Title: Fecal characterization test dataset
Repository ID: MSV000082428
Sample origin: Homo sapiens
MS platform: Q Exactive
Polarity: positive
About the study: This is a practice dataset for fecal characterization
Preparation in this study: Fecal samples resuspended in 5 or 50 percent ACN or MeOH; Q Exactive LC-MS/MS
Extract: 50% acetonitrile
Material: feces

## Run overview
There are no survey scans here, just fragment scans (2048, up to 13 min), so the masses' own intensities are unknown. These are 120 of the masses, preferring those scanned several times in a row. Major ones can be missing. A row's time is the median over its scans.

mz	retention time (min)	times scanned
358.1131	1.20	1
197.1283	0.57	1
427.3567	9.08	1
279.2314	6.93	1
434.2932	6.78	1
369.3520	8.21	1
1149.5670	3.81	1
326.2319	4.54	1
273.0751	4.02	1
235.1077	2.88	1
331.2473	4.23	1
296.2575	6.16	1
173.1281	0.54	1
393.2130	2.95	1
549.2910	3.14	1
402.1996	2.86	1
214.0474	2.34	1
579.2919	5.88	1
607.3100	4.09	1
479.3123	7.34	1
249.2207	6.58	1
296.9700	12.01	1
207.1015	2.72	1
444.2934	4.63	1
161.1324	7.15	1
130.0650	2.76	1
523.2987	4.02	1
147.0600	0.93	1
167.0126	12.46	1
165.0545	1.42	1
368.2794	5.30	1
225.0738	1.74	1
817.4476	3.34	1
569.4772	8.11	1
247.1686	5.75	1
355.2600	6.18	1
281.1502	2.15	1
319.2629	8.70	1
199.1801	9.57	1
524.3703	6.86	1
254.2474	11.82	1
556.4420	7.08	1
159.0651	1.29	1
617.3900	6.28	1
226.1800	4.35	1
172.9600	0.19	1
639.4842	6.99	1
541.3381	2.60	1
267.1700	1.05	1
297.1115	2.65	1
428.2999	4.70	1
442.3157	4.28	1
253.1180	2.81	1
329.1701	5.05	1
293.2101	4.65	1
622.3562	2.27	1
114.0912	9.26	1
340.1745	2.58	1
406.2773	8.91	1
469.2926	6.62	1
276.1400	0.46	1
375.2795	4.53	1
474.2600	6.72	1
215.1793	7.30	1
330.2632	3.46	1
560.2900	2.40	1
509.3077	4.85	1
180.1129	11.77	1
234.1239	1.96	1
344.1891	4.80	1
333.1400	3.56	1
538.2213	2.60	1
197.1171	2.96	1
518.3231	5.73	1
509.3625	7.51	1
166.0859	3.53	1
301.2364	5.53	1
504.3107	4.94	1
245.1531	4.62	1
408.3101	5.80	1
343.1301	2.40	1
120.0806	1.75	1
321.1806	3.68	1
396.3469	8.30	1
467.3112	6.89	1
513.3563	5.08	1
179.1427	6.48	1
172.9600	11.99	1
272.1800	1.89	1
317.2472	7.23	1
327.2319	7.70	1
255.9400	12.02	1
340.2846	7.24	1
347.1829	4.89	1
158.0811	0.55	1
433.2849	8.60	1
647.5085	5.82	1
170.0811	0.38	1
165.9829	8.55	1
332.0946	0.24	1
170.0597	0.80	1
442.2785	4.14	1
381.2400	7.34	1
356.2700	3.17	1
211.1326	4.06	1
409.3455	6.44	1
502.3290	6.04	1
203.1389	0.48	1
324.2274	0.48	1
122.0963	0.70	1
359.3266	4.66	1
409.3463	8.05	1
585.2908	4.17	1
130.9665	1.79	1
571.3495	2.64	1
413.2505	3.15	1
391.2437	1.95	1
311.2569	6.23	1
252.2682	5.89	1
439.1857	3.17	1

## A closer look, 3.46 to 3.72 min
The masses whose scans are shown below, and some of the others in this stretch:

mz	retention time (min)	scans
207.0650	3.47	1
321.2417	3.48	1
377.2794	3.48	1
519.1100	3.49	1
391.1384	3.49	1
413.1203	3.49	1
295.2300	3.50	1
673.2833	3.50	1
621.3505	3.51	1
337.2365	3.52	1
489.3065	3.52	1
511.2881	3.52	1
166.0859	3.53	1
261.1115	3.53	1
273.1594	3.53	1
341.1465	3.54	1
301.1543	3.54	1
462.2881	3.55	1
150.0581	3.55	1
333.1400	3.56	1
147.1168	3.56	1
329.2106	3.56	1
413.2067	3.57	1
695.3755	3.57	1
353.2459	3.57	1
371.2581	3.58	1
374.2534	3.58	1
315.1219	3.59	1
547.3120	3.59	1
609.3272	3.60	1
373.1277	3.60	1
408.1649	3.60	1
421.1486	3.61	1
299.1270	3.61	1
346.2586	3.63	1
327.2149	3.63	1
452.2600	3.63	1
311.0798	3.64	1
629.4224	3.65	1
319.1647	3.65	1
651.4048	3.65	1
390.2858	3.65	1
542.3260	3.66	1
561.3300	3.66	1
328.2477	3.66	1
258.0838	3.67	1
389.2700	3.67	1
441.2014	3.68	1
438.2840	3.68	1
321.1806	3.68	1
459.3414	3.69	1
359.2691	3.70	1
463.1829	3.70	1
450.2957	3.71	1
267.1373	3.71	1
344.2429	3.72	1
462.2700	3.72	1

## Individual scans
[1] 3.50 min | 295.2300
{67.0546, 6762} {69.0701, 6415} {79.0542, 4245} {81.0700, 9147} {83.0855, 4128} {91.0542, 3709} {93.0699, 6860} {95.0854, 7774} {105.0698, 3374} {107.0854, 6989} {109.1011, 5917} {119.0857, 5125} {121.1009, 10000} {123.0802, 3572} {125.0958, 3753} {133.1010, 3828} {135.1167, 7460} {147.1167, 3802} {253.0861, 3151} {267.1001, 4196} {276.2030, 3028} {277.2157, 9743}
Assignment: By mass alone: 95.0854 C7H11+, 93.0699 C7H9+, 91.0542 C7H7+, 83.0855 C6H11+, 81.0700 C6H9+, 79.0542 C6H7+, 69.0701 C5H9+, 67.0546 C5H7+. Possible markers: 91.0542 (benzyl or tropylium).

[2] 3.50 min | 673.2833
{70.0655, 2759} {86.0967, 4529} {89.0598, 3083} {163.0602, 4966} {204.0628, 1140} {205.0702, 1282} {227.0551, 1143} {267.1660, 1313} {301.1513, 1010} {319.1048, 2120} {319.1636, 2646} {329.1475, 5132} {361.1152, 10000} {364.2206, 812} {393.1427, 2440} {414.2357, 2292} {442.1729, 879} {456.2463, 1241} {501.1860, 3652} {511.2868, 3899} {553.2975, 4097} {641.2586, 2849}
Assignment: Likely formula C34H42N4O9 ([M+Na]+, ion C34H42N4NaO9+). (p = 0.76).
Structure candidates for C34H42N4O9 [M+Na]+, most likely first:
COC(=O)C1C(=O)c2c([nH]c(CC3NC(=O)C(C)=C3CCO)c2C)C1c1[nH]c(CC2NC(=O)C(CCO)=C2C)c(C)c1CCC(=O)O (in silico), p=0.10
not listed, p=0.90
Assigned peaks:
641.2586 C33H38N4NaO8+ loss of CH4O
456.2463 C23H35N3NaO5+
442.1729 C24H25N3NaO4+
414.2357 C21H33N3NaO4+
393.1427 C20H22N2NaO5+
364.2206 C17H31N3NaO4+
329.1475 C16H22N2NaO4+
319.1636 C15H24N2NaO4+
267.1660 C9H23N4O5+
227.0551 C10H11O6+
204.0628 C9H11NNaO3+
163.0602 C6H11O5+
86.0967 C5H12N+
70.0655 C4H8N+

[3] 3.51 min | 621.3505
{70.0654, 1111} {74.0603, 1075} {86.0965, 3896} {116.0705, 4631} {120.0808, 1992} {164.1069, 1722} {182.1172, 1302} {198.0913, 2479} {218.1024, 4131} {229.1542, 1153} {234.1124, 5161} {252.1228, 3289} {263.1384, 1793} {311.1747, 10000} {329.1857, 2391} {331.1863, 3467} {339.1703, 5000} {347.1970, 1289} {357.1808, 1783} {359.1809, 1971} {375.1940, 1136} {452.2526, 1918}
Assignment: By mass alone: 164.1069 C10H14NO+, 120.0808 C8H10N+, 116.0705 C5H10NO2+, 86.0965 C5H12N+, 74.0603 C3H8NO+, 70.0654 C4H8N+. Possible markers: 120.0808 (phenylalanine immonium), 86.0965 (leucine or isoleucine immonium).

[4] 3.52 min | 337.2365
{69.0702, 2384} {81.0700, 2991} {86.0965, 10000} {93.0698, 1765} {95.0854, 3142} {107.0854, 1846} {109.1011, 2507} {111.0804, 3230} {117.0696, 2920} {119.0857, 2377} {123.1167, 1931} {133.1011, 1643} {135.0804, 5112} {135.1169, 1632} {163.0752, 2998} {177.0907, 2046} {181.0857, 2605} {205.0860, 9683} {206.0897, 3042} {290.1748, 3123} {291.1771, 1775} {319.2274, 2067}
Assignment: Losses from the precursor: H2O to 319.2274. By mass alone: 135.1169 C10H15+, 135.0804 C9H11O+, 133.1011 C10H13+, 123.1167 C9H15+, 119.0857 C9H11+, 117.0696 C9H9+, 111.0804 C7H11O+, 109.1011 C8H13+, 107.0854 C8H11+, 95.0854 C7H11+, 93.0698 C7H9+, 86.0965 C5H12N+, 81.0700 C6H9+, 69.0702 C5H9+. Possible markers: 86.0965 (leucine or isoleucine immonium).

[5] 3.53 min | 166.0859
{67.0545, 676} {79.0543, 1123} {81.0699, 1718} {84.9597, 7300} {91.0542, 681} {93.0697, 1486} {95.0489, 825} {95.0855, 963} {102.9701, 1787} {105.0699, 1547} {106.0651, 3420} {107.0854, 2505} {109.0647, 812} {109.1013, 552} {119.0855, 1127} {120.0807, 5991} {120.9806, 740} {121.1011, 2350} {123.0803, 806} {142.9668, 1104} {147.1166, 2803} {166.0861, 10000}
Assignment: Likely formula C9H11NO2 ([M+H]+, ion C9H12NO2+). (p = 0.90).
Structure candidates for C9H11NO2 [M+H]+, most likely first:
Phenylalanine, NC(Cc1ccccc1)C(=O)O, p=0.09
4-cyclopentylidene-3-methyl-1,2-oxazol-5-one, CC1=NOC(=O)C1=C1CCCC1, p=0.04
not listed, p=0.87
Assigned peaks:
166.0861 C9H12NO2+ precursor
123.0803 C8H11O+ loss of HNCO
120.0807 C8H10N+ loss of CH2O2
109.0647 C7H9O+ loss of C2H3NO
107.0854 C8H11+ loss of CHNO2
106.0651 C7H8N+ loss of C2H4O2
105.0699 C8H9+ loss of CH3NO2
95.0855 C7H11+ loss of C2HNO2
95.0489 C6H7O+ loss of C3H5NO
93.0697 C7H9+ loss of C2H3NO2
91.0542 C7H7+ loss of C2H5NO2
81.0699 C6H9+ loss of C3H3NO2
79.0543 C6H7+ loss of C3H5NO2
67.0545 C5H7+ loss of C4H5NO2

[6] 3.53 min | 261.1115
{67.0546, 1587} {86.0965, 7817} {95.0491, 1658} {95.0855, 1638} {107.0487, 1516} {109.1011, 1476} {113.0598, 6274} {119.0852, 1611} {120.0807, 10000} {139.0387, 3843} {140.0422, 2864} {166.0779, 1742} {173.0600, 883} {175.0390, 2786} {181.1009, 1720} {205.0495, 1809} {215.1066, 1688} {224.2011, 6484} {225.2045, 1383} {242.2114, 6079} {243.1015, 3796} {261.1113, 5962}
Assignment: Losses from the precursor: H2O to 243.1015, CH2O2 to 215.1066, C4H8 to 205.0495. By mass alone: 139.0387 C7H7O3+, 120.0807 C8H10N+, 119.0852 C9H11+, 113.0598 C6H9O2+, 109.1011 C8H13+, 95.0855 C7H11+, 95.0491 C6H7O+, 86.0965 C5H12N+, 67.0546 C5H7+. Possible markers: 120.0807 (phenylalanine immonium), 86.0965 (leucine or isoleucine immonium).

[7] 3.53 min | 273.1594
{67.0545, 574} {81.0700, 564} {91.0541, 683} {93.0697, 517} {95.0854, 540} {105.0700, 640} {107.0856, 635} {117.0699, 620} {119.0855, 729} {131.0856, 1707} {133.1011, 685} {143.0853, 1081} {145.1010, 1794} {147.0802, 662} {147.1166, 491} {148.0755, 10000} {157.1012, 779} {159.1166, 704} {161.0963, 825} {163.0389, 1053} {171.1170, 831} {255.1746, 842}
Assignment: Best ion formula, uncertain: C16H21N2O2+. The call may need more than this one scan. (p = 0.77).
Assigned peaks:
171.1170 C13H15+
161.0963 C11H13O+
159.1166 C12H15+
157.1012 C12H13+
148.0755 C9H10NO+
147.1166 C11H15+
147.0802 C10H11O+
145.1010 C11H13+
143.0853 C11H11+
133.1011 C10H13+
131.0856 C10H11+
119.0855 C9H11+
117.0699 C9H9+
107.0856 C8H11+
105.0700 C8H9+
95.0854 C7H11+
93.0697 C7H9+
91.0541 C7H7+
81.0700 C6H9+
67.0545 C5H7+

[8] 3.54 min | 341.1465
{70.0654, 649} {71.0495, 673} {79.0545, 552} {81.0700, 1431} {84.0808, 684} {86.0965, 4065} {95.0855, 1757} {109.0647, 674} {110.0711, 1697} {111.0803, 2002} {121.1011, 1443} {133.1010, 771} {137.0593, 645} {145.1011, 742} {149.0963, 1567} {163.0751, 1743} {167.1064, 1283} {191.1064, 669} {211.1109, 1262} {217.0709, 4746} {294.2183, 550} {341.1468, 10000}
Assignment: By mass alone: 149.0963 C10H13O+, 145.1011 C11H13+, 133.1010 C10H13+, 121.1011 C9H13+, 111.0803 C7H11O+, 110.0711 C5H8N3+, 109.0647 C7H9O+, 95.0855 C7H11+, 86.0965 C5H12N+, 84.0808 C5H10N+, 81.0700 C6H9+, 79.0545 C6H7+, 71.0495 C4H7O+, 70.0654 C4H8N+. Possible markers: 110.0711 (histidine immonium), 86.0965 (leucine or isoleucine immonium). Candidate ion formulas, none certain: C15H17N8O2+ 0.17.

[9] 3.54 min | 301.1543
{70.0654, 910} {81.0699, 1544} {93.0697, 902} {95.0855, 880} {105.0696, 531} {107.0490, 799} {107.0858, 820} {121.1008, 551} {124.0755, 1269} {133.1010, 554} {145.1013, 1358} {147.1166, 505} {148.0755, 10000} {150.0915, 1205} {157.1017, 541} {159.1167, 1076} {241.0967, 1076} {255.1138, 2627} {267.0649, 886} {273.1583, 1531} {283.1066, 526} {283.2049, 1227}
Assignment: Best ion formula, uncertain: C17H21N2O3+. (p = 0.59).
Assigned peaks:
255.1138 C15H15N2O2+ loss of C2H6O
241.0967 C14H13N2O2+ loss of C3H8O
159.1167 C12H15+
157.1017 C12H13+
150.0915 C9H12NO+
148.0755 C9H10NO+
147.1166 C11H15+
145.1013 C11H13+
133.1010 C10H13+
124.0755 C7H10NO+
121.1008 C9H13+
107.0858 C8H11+
107.0490 C7H7O+
105.0696 C8H9+
95.0855 C7H11+
93.0697 C7H9+
81.0699 C6H9+
70.0654 C4H8N+

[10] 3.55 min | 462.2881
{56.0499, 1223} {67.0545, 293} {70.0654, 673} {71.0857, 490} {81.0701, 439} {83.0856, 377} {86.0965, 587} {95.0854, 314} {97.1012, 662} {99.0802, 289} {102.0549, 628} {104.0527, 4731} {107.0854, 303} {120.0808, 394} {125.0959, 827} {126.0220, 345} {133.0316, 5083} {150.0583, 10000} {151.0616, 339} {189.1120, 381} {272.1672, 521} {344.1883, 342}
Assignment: Best ion formula, uncertain: C23H44NO6S+. (p = 0.72).
Assigned peaks:
272.1672 C14H26NO2S+
150.0583 C5H12NO2S+
133.0316 C5H9O2S+
125.0959 C8H13O+
104.0527 C4H10NS+
102.0549 C4H8NO2+
97.1012 C7H13+
86.0965 C5H12N+
81.0701 C6H9+
71.0857 C5H11+
70.0654 C4H8N+
56.0499 C3H6N+

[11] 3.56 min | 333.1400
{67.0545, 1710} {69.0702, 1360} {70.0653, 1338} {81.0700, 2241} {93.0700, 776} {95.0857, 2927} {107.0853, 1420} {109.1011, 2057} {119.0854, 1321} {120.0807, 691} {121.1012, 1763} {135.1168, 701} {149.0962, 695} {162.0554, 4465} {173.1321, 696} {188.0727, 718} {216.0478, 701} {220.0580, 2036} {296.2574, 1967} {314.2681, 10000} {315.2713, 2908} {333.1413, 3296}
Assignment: By mass alone: 121.1012 C9H13+, 120.0807 C8H10N+, 119.0854 C9H11+, 109.1011 C8H13+, 107.0853 C8H11+, 95.0857 C7H11+, 93.0700 C7H9+, 81.0700 C6H9+, 70.0653 C4H8N+, 69.0702 C5H9+, 67.0545 C5H7+.

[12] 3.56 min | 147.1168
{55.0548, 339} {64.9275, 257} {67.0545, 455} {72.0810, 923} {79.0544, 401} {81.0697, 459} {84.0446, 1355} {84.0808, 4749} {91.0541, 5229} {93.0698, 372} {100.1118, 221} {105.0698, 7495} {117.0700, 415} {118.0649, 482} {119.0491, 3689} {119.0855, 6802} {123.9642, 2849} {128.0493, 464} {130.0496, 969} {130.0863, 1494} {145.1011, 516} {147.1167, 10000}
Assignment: Losses from the precursor: C2H4 to 119.0855, C3H6 to 105.0698, C4H8 to 91.0541. By mass alone: 145.1011 C11H13+, 119.0855 C9H11+, 117.0700 C9H9+, 105.0698 C8H9+, 91.0541 C7H7+, 81.0697 C6H9+, 79.0544 C6H7+, 67.0545 C5H7+. Possible markers: 91.0541 (benzyl or tropylium).

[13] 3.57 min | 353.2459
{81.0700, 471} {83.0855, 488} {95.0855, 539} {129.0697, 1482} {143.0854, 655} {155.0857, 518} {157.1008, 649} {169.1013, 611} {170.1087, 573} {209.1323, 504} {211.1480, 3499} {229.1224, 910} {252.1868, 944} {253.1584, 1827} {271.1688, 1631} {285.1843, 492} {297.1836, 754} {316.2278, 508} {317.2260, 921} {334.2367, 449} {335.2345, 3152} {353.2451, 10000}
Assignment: Losses from the precursor: 2 H2O to 317.2260, C4H8 to 297.1836, C5H8 to 285.1843. By mass alone: 169.1013 C13H13+, 157.1008 C12H13+, 155.0857 C12H11+, 143.0854 C11H11+, 129.0697 C10H9+, 95.0855 C7H11+, 83.0855 C6H11+, 81.0700 C6H9+.

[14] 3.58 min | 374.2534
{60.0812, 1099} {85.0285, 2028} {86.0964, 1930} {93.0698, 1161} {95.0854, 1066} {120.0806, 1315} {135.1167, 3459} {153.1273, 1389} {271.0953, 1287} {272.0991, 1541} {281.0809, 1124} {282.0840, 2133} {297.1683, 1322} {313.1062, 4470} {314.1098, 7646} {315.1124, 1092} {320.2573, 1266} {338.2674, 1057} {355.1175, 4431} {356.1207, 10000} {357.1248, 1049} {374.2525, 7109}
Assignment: Best ion formula, uncertain: C19H36NO6+. Some main peaks are unassigned, so the spectrum may be mixed.

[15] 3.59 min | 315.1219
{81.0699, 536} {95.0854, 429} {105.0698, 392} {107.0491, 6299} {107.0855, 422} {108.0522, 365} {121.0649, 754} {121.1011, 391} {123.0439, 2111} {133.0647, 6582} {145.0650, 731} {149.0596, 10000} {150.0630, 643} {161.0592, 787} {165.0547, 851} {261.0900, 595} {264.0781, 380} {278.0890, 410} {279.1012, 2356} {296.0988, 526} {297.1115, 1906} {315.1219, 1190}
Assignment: Likely formula C18H18O5 ([M+H]+, ion C18H19O5+). (p = 0.97). Class: Furanoid lignans.
Structure candidates for C18H18O5 [M+H]+, most likely first:
4-Hydroxyenterolactone, O=C1OCC(Cc2cccc(O)c2)C1Cc1ccc(O)c(O)c1, p=0.23
4'-Hydroxyenterolactone, O=C1OCC(Cc2ccc(O)c(O)c2)C1Cc1cccc(O)c1, p=0.20
5-Hydroxyenterolactone, O=C1OCC(Cc2cccc(O)c2)C1Cc1cc(O)cc(O)c1, p=0.06
2'-Hydroxyenterolactone, O=C1OCC(Cc2cccc(O)c2O)C1Cc1cccc(O)c1, p=0.05
not listed, p=0.46
Assigned peaks:
315.1219 C18H19O5+ precursor
297.1115 C18H17O4+ loss of H2O
279.1012 C18H15O3+ loss of 2 H2O
261.0900 C18H13O2+ loss of 3 H2O
165.0547 C9H9O3+
161.0592 C10H9O2+
149.0596 C9H9O2+
145.0650 C10H9O+
133.0647 C9H9O+
123.0439 C7H7O2+
121.0649 C8H9O+
107.0855 C8H11+
107.0491 C7H7O+
95.0854 C7H11+
81.0699 C6H9+

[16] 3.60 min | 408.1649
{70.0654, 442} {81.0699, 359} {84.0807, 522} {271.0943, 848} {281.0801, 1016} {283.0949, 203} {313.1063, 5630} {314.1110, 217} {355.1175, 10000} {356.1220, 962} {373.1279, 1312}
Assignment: Likely formula C20H22O8 ([M+NH4]+, ion C20H26NO8+). (p = 0.73).
Structure candidates for C20H22O8 [M+NH4]+, most likely first:
COc1cc(CCC(=O)O)cc(-c2cc(CCC(=O)O)cc(OC)c2O)c1O, p=0.43
COc1ccc(-c2c(C(=O)O)cc(OC)c(OC)c2OC)c(CCC(=O)O)c1, p=0.05
not listed, p=0.52
Assigned peaks:
373.1279 C20H21O7+ loss of H2O + NH3
355.1175 C20H19O6+ loss of 2 H2O + NH3
313.1063 C18H17O5+
281.0801 C17H13O4+

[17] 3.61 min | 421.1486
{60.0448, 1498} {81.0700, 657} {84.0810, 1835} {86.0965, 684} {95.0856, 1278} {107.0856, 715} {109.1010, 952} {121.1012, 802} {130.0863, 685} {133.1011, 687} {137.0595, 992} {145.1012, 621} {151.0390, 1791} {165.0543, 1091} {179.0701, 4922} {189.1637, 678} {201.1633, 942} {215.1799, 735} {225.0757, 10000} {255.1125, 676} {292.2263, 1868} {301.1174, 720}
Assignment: By mass alone: 145.1012 C11H13+, 133.1011 C10H13+, 130.0863 C6H12NO2+, 121.1012 C9H13+, 109.1010 C8H13+, 107.0856 C8H11+, 95.0856 C7H11+, 86.0965 C5H12N+, 84.0810 C5H10N+, 81.0700 C6H9+, 60.0448 C2H6NO+. Possible markers: 84.0810 (lysine or pipecolate immonium).

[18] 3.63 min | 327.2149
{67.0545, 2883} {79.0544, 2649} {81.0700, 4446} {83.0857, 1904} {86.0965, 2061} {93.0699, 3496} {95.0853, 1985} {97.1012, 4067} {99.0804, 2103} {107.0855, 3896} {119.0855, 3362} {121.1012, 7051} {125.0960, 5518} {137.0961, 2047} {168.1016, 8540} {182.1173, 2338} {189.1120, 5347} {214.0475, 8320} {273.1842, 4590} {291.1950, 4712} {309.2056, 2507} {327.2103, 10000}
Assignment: Losses from the precursor: H2O to 309.2056, 2 H2O to 291.1950, 3 H2O to 273.1842. By mass alone: 137.0961 C9H13O+, 125.0960 C8H13O+, 121.1012 C9H13+, 119.0855 C9H11+, 107.0855 C8H11+, 99.0804 C6H11O+, 97.1012 C7H13+, 95.0853 C7H11+, 93.0699 C7H9+, 86.0965 C5H12N+, 83.0857 C6H11+, 81.0700 C6H9+, 79.0544 C6H7+, 67.0545 C5H7+. Possible markers: 86.0965 (leucine or isoleucine immonium).

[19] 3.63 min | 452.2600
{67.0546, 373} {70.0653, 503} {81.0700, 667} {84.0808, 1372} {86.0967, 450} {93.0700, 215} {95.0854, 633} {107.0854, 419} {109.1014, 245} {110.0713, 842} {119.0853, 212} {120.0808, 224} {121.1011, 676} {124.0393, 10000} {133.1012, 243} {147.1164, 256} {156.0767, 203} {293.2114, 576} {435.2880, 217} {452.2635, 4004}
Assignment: By mass alone: 124.0393 C6H6NO2+, 121.1011 C9H13+, 110.0713 C5H8N3+, 95.0854 C7H11+, 84.0808 C5H10N+, 81.0700 C6H9+, 70.0653 C4H8N+.

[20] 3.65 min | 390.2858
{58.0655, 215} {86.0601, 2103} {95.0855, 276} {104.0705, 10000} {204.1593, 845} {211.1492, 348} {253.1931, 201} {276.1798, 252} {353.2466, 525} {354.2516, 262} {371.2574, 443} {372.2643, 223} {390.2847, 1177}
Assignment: By mass alone: 104.0705 C4H10NO2+, 86.0601 C4H8NO+. Candidate ion formulas, none certain: C20H40NO6+ 0.23.

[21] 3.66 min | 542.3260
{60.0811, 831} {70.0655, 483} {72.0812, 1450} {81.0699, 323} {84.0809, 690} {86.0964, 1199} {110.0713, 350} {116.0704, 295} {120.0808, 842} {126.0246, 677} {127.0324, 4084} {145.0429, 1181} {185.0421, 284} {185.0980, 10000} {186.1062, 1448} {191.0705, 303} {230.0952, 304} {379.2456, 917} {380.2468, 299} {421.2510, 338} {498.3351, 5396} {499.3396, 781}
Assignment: By mass alone: 120.0808 C8H10N+, 86.0964 C5H12N+, 84.0809 C5H10N+, 72.0812 C4H10N+, 60.0811 C3H10N+.

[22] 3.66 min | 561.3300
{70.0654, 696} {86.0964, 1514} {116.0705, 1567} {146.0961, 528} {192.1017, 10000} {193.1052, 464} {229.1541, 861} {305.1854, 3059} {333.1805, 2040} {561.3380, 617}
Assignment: Best ion formula, uncertain: C29H45N4O7+. (p = 0.62).
Assigned peaks:
333.1805 C18H25N2O4+
305.1854 C17H25N2O3+
229.1541 C11H21N2O3+
192.1017 C11H14NO2+
146.0961 C10H12N+
116.0705 C5H10NO2+
86.0964 C5H12N+
70.0654 C4H8N+

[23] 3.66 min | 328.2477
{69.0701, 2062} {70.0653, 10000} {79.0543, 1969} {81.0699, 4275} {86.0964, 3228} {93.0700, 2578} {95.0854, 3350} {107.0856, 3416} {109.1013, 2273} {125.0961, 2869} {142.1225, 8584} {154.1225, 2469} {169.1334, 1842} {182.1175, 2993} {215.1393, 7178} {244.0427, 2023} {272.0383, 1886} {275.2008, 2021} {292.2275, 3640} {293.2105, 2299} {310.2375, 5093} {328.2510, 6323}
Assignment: Losses from the precursor: H2O to 310.2375, H2O + NH3 to 293.2105, 2 H2O to 292.2275. By mass alone: 154.1225 C9H16NO+, 142.1225 C8H16NO+, 125.0961 C8H13O+, 109.1013 C8H13+, 107.0856 C8H11+, 95.0854 C7H11+, 93.0700 C7H9+, 86.0964 C5H12N+, 81.0699 C6H9+, 79.0543 C6H7+, 70.0653 C4H8N+, 69.0701 C5H9+. Possible markers: 86.0964 (leucine or isoleucine immonium), 70.0653 (proline immonium).

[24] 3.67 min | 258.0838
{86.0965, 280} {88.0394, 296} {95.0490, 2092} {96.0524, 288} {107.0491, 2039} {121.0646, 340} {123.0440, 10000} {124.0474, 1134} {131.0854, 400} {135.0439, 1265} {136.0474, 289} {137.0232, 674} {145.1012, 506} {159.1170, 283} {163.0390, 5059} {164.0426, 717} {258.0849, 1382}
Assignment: By mass alone: 123.0440 C7H7O2+, 107.0491 C7H7O+, 95.0490 C6H7O+.

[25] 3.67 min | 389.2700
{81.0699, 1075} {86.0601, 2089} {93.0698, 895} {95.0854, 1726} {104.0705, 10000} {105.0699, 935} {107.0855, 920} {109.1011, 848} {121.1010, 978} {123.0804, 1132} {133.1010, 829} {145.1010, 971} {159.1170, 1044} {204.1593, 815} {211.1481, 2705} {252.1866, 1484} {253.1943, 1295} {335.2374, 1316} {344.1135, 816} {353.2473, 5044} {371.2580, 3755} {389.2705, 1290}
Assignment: Best ion formula, uncertain: C24H37O4+. (p = 0.76). Class: Steroids and steroid derivatives.
Assigned peaks:
389.2705 C24H37O4+ precursor
371.2580 C24H35O3+ loss of H2O
353.2473 C24H33O2+ loss of 2 H2O
335.2374 C24H31O+ loss of 3 H2O
253.1943 C19H25+
252.1866 C19H24+•
211.1481 C16H19+
159.1170 C12H15+
145.1010 C11H13+
133.1010 C10H13+
123.0804 C8H11O+
121.1010 C9H13+
109.1011 C8H13+
107.0855 C8H11+
105.0699 C8H9+
95.0854 C7H11+
93.0698 C7H9+
81.0699 C6H9+

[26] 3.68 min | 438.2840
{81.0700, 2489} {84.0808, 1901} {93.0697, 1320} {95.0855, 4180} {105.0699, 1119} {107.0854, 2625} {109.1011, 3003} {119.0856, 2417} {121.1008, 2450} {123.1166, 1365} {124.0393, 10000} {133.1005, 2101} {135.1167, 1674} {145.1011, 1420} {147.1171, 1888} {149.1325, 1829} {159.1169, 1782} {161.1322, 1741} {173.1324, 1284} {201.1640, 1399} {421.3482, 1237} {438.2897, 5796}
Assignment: Candidate ion formulas, none certain: C24H40NO6+ 0.85. Under C24H40NO6+: fragments: 201.1640 C15H21+, 173.1324 C13H17+, 161.1322 C12H17+, 159.1169 C12H15+, 149.1325 C11H17+, 147.1171 C11H15+, 145.1011 C11H13+, 135.1167 C10H15+, 133.1005 C10H13+, 123.1166 C9H15+, 121.1008 C9H13+, 119.0856 C9H11+, 109.1011 C8H13+, 107.0854 C8H11+, 105.0699 C8H9+, 95.0855 C7H11+, 93.0697 C7H9+, 81.0700 C6H9+.

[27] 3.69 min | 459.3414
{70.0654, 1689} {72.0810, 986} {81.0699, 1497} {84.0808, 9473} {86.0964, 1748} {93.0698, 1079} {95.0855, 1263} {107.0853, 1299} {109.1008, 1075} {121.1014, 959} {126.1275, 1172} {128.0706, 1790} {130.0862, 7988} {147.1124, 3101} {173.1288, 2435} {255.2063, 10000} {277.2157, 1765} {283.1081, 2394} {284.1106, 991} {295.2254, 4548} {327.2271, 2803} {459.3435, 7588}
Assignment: Likely formula C24H46N2O6 ([M+H]+, ion C24H47N2O6+). (p = 0.73). Class: Carboxylic acids and derivatives.
Assigned peaks:
459.3435 C24H47N2O6+ precursor
327.2271 C17H31N2O4+
255.2063 C14H27N2O2+
173.1288 C8H17N2O2+
147.1124 C6H15N2O2+
130.0862 C6H12NO2+
128.0706 C6H10NO2+
126.1275 C8H16N+
121.1014 C9H13+
109.1008 C8H13+
107.0853 C8H11+
95.0855 C7H11+
93.0698 C7H9+
86.0964 C5H12N+
84.0808 C5H10N+
81.0699 C6H9+
72.0810 C4H10N+
70.0654 C4H8N+

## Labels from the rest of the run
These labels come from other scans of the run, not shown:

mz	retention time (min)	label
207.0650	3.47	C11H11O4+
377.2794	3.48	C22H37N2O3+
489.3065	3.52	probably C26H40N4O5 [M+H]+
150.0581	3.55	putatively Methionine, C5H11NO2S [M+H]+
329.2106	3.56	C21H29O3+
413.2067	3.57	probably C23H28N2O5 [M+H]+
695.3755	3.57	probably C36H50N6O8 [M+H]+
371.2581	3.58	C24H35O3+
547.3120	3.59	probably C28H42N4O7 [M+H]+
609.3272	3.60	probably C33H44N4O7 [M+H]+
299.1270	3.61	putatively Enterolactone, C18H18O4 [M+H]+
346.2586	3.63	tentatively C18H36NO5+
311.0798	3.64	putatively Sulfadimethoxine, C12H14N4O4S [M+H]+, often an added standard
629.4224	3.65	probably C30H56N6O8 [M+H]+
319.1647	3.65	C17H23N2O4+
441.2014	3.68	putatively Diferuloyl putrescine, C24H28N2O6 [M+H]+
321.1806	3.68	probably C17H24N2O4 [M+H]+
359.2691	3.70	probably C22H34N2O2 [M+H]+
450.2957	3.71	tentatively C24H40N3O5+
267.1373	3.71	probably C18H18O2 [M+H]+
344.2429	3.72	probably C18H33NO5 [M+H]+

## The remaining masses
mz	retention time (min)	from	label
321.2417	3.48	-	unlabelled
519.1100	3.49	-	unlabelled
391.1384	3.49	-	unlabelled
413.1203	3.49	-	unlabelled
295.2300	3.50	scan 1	unlabelled
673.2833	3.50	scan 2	probably C34H42N4O9 [M+Na]+
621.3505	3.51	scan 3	unlabelled
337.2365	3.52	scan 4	unlabelled
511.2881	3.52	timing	probably [M+Na]+ of the molecule that gives 489.3065 (C26H40N4O5)
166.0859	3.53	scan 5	probably C9H11NO2 [M+H]+
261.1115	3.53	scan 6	unlabelled
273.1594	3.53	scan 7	tentatively C16H21N2O2+
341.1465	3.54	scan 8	unlabelled
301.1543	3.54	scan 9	tentatively C17H21N2O3+
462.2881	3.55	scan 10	tentatively C23H44NO6S+
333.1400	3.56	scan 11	unlabelled
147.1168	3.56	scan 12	unlabelled
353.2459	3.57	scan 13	unlabelled
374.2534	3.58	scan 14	tentatively C19H36NO6+ (the spectrum may be mixed)
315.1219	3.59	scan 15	probably C18H18O5 [M+H]+
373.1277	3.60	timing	probably [M+H-H2O]+ of the molecule that gives 408.1649 (C20H22O8)
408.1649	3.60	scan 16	probably C20H22O8 [M+NH4]+
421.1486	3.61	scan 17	unlabelled
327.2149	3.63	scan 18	unlabelled
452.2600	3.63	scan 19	unlabelled
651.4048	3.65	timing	probably [M+Na]+ of the molecule that gives 629.4224 (C30H56N6O8)
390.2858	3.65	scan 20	unlabelled
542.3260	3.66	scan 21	unlabelled
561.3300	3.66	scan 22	tentatively C29H45N4O7+
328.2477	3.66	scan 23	unlabelled
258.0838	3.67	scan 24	unlabelled
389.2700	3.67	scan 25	tentatively C24H37O4+
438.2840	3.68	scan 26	unlabelled
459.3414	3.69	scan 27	probably C24H46N2O6 [M+H]+
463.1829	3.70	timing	probably [M+Na]+ of the molecule that gives 441.2014 (putatively Diferuloyl putrescine)
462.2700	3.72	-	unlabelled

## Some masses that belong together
- At 3.52 min, 2 masses probably come from one molecule, C26H40N4O5: 489.3065 [M+H]+ and 511.2881 [M+Na]+.
- At 3.60 min, 2 masses probably come from one molecule, C20H22O8: 408.1649 [M+NH4]+ and 373.1277 [M+H-H2O]+.
- At 3.65 min, 2 masses probably come from one molecule, C30H56N6O8: 629.4224 [M+H]+ and 651.4048 [M+Na]+.
- At 3.68 min, 2 masses probably come from one molecule, putatively Diferuloyl putrescine (C24H28N2O6): 441.2014 [M+H]+ and 463.1829 [M+Na]+.